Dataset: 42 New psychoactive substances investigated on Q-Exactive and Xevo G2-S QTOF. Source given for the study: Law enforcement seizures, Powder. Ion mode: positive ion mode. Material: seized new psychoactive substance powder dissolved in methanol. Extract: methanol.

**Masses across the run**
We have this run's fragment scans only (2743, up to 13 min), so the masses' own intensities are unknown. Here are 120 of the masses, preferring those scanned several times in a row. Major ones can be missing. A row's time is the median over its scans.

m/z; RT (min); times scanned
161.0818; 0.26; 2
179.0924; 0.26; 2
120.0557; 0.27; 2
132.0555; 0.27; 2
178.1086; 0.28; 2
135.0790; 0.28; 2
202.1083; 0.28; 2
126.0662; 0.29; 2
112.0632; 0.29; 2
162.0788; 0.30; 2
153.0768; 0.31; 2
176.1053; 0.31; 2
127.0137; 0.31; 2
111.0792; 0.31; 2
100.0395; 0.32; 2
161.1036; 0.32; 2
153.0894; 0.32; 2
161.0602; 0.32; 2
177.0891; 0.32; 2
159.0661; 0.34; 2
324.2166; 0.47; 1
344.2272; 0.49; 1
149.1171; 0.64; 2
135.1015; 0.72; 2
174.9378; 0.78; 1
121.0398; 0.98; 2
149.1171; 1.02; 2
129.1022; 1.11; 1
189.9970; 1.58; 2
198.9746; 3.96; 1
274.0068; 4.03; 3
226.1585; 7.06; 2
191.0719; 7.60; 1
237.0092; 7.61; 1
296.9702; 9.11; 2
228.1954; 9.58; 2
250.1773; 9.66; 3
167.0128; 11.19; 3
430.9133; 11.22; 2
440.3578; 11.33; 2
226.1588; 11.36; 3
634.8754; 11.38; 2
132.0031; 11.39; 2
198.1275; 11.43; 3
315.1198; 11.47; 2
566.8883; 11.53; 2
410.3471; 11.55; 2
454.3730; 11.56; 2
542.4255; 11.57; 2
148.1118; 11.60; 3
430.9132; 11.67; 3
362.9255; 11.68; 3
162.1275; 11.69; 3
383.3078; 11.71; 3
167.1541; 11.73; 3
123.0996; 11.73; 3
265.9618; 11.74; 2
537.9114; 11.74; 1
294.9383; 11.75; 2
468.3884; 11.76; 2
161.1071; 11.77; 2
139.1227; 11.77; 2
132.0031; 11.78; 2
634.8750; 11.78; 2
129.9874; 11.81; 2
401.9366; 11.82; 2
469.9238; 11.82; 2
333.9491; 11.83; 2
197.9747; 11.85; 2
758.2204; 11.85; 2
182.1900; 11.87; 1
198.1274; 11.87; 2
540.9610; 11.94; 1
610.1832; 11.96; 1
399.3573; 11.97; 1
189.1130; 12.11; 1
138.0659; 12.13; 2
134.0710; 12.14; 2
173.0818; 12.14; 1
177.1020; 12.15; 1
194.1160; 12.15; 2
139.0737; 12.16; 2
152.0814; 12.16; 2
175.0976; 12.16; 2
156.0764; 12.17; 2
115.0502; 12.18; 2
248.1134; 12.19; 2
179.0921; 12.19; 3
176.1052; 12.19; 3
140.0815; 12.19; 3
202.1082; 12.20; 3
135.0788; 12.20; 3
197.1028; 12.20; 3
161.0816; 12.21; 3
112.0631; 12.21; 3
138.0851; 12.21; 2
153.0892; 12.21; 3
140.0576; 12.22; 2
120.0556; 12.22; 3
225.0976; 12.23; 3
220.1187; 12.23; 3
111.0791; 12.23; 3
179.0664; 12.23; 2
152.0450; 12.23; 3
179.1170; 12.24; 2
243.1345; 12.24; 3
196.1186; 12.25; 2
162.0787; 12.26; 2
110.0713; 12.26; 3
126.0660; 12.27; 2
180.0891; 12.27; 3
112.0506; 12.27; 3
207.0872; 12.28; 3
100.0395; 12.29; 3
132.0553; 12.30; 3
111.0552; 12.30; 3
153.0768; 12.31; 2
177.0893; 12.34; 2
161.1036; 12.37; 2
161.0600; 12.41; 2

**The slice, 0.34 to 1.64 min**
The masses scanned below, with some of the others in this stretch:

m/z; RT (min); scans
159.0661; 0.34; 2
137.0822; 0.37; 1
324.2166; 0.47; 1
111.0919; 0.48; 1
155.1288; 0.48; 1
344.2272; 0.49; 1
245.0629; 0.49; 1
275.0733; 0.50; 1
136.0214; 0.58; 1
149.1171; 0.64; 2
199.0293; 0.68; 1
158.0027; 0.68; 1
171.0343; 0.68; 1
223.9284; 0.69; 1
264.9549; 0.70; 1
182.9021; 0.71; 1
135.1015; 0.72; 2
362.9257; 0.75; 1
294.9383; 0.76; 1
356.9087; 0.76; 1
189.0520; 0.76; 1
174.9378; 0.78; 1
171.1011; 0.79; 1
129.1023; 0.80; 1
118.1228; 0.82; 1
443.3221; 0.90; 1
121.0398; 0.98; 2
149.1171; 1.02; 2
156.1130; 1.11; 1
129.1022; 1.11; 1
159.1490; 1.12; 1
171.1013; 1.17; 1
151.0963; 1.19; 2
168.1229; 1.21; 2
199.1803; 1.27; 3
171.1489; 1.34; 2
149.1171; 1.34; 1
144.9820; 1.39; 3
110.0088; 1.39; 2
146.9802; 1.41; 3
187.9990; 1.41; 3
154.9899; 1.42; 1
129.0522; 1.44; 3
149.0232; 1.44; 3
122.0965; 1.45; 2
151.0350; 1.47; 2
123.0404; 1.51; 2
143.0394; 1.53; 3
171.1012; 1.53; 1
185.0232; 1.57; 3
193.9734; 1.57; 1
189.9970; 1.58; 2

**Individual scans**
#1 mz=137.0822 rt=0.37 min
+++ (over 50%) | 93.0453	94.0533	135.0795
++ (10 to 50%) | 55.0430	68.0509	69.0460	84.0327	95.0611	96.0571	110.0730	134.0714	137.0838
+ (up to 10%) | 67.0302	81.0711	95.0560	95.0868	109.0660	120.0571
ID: Ion formula probably C6H9N4+. May be an in-source fragment. Confidence 0.64.
Peak assignments:
m/z 137.0838 precursor
m/z 120.0571 C6H6N3+ (loss of NH3)
m/z 110.0730 C5H8N3+ (loss of HCN)
m/z 96.0571 C4H6N3+ (loss of C2H3N)
m/z 95.0611 C5H7N2+ (loss of CH2N2)
m/z 93.0453 C5H5N2+ (loss of CH4N2)
m/z 69.0460 C3H5N2+ (loss of C3H4N2)
m/z 68.0509 C4H6N+ (loss of C2H3N3)
m/z 67.0302 C3H3N2+ (loss of C3H6N2)

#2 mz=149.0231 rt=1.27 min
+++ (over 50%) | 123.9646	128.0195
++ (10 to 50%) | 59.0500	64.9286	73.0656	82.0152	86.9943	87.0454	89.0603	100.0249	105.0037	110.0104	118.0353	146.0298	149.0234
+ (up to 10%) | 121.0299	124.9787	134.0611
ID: Ion formula probably C8H5O3+. This spectrum alone may not be enough to confirm it. Much of the strong signal is not assigned to this ion.

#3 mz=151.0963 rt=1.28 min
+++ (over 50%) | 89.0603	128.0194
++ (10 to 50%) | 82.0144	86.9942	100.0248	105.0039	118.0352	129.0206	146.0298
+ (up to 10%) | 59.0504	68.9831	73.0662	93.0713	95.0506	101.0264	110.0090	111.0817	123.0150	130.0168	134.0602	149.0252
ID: The ion is C6H15O4+. Much of the strong signal is not assigned to this ion.

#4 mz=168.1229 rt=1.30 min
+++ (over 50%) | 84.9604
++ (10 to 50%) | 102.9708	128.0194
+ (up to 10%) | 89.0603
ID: The ion is C6H18NO4+. Much of the strong signal is not assigned to this ion.

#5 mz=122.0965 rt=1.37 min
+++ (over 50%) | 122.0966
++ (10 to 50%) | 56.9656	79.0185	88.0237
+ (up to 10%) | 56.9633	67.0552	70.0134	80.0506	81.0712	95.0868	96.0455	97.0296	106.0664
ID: The ion is C8H12N+. This scan alone may not settle the call.

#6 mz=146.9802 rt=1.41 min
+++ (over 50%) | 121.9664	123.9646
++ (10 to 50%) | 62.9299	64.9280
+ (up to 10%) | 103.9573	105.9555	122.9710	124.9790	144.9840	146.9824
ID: Reads as inorganic or metal-containing ion. Confidence 0.80.

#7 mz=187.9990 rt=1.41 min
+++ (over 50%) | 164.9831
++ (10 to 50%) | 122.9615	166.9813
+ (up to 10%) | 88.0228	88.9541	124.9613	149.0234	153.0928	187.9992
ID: Reads as inorganic or metal-containing ion. Confidence 0.80.

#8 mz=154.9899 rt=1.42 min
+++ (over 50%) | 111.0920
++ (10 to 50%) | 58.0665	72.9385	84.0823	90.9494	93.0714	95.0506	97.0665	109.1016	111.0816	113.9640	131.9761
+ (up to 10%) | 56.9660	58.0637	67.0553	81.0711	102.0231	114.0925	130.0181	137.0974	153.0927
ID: No confident match or formula.

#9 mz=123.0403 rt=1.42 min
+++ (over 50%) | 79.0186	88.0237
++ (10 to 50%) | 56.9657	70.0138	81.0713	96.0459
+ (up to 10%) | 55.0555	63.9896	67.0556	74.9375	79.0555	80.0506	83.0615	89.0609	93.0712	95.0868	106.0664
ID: Unassigned.

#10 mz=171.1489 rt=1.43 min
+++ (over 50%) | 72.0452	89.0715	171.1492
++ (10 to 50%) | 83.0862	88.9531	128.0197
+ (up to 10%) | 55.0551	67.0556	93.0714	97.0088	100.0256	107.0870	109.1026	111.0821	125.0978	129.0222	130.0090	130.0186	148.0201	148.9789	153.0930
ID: Ion C9H19N2O+, likely [M+H]+ of C9H18N2O; structure open. Confidence 0.88.
Peak assignments:
m/z 171.1492 precursor
m/z 125.0978 C8H13O+ (loss of CH6N2)
m/z 111.0821 C7H11O+ (loss of C2H8N2)
m/z 109.1026 C8H13+ (loss of CH6N2O)
m/z 107.0870 C8H11+
m/z 93.0714 C7H9+
m/z 89.0715 C3H9N2O+ (loss of C6H10)
m/z 83.0862 C6H11+ (loss of C3H8N2O)
m/z 72.0452 C3H6NO+ (loss of C6H13N)
m/z 67.0556 C5H7+ (loss of C4H12N2O)
m/z 55.0551 C4H7+ (loss of C5H12N2O)
Ranked candidates for C9H18N2O [M+H]+:
3-Cyclohexyl-1,1-dimethylurea, CN(C)C(=O)NC1CCCCC1, p=48%
something else, p=52%

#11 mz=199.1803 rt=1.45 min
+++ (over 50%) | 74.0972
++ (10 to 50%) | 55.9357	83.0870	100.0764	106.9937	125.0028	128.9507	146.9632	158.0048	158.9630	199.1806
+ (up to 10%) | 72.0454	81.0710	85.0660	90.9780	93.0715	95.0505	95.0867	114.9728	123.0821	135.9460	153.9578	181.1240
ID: Ion C11H23N2O+, likely [M+H]+ of C11H22N2O; structure open. Confidence 0.90. Class: Organic carbonic acids and derivatives.
Peak assignments:
m/z 199.1806 precursor
m/z 100.0764 C5H10NO+ (loss of C6H13N)
m/z 95.0867 C7H11+ (loss of C4H12N2O)
m/z 95.0505 C6H7O+
m/z 93.0715 C7H9+
m/z 85.0660 C5H9O+ (loss of C6H14N2)
m/z 83.0870 C6H11+ (loss of C5H12N2O)
m/z 81.0710 C6H9+ (loss of C5H14N2O)
m/z 74.0972 C4H12N+ (loss of C7H11NO)
m/z 72.0454 C3H6NO+ (loss of C8H17N)
Ranked candidates for C11H22N2O [M+H]+:
3-cyclohexyl-1,1-diethylurea, CCN(CC)C(=O)NC1CCCCC1, p=36%
something else, p=64%

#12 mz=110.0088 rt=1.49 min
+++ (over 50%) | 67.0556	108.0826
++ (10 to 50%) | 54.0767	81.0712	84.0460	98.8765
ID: Not annotated.

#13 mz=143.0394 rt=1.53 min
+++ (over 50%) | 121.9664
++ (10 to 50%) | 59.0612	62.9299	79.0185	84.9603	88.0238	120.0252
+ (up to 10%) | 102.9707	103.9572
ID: No annotation.

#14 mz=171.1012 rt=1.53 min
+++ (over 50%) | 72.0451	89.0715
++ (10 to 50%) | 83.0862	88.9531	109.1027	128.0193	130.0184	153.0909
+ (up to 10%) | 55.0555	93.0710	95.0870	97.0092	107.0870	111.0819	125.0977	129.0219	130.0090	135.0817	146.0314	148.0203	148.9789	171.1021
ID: The ion is C9H15O3+. This ion alone may not settle the call. Much of the strong signal is not assigned to this ion.

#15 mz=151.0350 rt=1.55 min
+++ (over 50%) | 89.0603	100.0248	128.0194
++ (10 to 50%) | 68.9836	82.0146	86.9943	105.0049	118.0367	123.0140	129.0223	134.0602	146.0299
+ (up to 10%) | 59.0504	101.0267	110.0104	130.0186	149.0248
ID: Likely magnesium adduct ion: MgC5H7N2O2+. Confidence 0.79.

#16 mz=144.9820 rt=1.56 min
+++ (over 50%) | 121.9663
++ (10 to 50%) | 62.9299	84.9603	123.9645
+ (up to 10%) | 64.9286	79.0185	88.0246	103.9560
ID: Reads as inorganic or metal-containing ion. Confidence 0.80.

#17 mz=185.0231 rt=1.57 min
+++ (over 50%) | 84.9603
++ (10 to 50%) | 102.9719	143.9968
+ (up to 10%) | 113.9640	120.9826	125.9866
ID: Likely calcium adduct ion: CaC6H8N3Na+. Confidence 0.73.

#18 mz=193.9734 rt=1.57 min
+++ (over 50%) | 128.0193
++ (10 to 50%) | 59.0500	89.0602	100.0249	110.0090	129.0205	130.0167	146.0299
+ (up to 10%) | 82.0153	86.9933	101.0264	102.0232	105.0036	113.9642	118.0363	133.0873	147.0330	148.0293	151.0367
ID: No annotation.

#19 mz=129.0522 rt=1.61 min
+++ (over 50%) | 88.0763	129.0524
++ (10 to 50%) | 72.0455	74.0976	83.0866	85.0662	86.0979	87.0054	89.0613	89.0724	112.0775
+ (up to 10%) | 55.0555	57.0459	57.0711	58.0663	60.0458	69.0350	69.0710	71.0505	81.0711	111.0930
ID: Mass differences fit C3H6 to 87.0054. Fragments with one fitting formula: 89.0613 C4H9O2+, 57.0711 C4H9+. Commonly read as 89.0613 (polyethylene glycol unit), though other structures fit.

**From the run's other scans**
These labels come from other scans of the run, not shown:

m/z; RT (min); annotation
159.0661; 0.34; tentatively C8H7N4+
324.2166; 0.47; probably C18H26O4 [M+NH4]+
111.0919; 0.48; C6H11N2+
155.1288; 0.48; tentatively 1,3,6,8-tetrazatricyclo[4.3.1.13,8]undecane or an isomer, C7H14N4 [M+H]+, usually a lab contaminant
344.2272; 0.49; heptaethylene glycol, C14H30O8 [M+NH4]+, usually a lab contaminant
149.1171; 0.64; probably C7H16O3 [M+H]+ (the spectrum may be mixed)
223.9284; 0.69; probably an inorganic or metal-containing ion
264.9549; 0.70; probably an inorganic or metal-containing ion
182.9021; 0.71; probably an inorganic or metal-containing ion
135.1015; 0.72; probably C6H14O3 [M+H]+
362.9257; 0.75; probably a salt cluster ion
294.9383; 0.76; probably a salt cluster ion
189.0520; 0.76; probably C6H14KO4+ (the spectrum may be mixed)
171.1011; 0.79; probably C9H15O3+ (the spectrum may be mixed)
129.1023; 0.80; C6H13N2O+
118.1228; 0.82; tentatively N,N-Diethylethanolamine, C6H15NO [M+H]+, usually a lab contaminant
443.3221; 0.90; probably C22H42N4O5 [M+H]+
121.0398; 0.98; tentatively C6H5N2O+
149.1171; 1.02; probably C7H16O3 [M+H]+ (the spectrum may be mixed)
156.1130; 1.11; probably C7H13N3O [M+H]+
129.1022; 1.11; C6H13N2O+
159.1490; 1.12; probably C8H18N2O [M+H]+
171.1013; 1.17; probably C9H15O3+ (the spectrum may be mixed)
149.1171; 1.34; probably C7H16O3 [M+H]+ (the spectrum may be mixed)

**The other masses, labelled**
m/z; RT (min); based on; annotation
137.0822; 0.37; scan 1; tentatively C6H9N4+
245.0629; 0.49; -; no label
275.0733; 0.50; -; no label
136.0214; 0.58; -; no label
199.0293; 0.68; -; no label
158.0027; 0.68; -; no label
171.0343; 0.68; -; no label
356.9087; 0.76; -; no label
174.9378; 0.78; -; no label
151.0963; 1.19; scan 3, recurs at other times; probably C6H15O4+ (the spectrum may be mixed) (perhaps background, or a peak's tail)
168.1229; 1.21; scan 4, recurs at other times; probably C6H18NO4+ (the spectrum may be mixed) (perhaps background, or a peak's tail)
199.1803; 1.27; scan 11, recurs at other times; probably C11H22N2O [M+H]+ (perhaps background, or a peak's tail)
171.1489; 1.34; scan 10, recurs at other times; probably C9H18N2O [M+H]+ (perhaps background, or a peak's tail)
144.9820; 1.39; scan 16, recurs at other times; probably an inorganic or metal-containing ion (perhaps background, or a peak's tail)
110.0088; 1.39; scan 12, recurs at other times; no label (perhaps background, or a peak's tail)
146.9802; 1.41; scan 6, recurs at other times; probably an inorganic or metal-containing ion (perhaps background, or a peak's tail)
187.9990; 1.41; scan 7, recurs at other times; probably an inorganic or metal-containing ion (perhaps background, or a peak's tail)
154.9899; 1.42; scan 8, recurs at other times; no label (perhaps background, or a peak's tail)
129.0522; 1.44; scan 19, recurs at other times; no label (perhaps background, or a peak's tail)
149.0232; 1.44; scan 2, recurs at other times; tentatively C8H5O3+ (the spectrum may be mixed) (perhaps background, or a peak's tail)
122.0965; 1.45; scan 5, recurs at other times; probably C8H12N+ (perhaps background, or a peak's tail)
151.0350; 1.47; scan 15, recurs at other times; probably a magnesium adduct ion (perhaps background, or a peak's tail)
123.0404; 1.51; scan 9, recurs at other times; no label (perhaps background, or a peak's tail)
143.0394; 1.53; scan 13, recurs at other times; no label (perhaps background, or a peak's tail)
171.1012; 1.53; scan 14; probably C9H15O3+ (the spectrum may be mixed)
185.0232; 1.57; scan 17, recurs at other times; probably a calcium adduct ion (perhaps background, or a peak's tail)
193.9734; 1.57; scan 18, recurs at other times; no label (perhaps background, or a peak's tail)
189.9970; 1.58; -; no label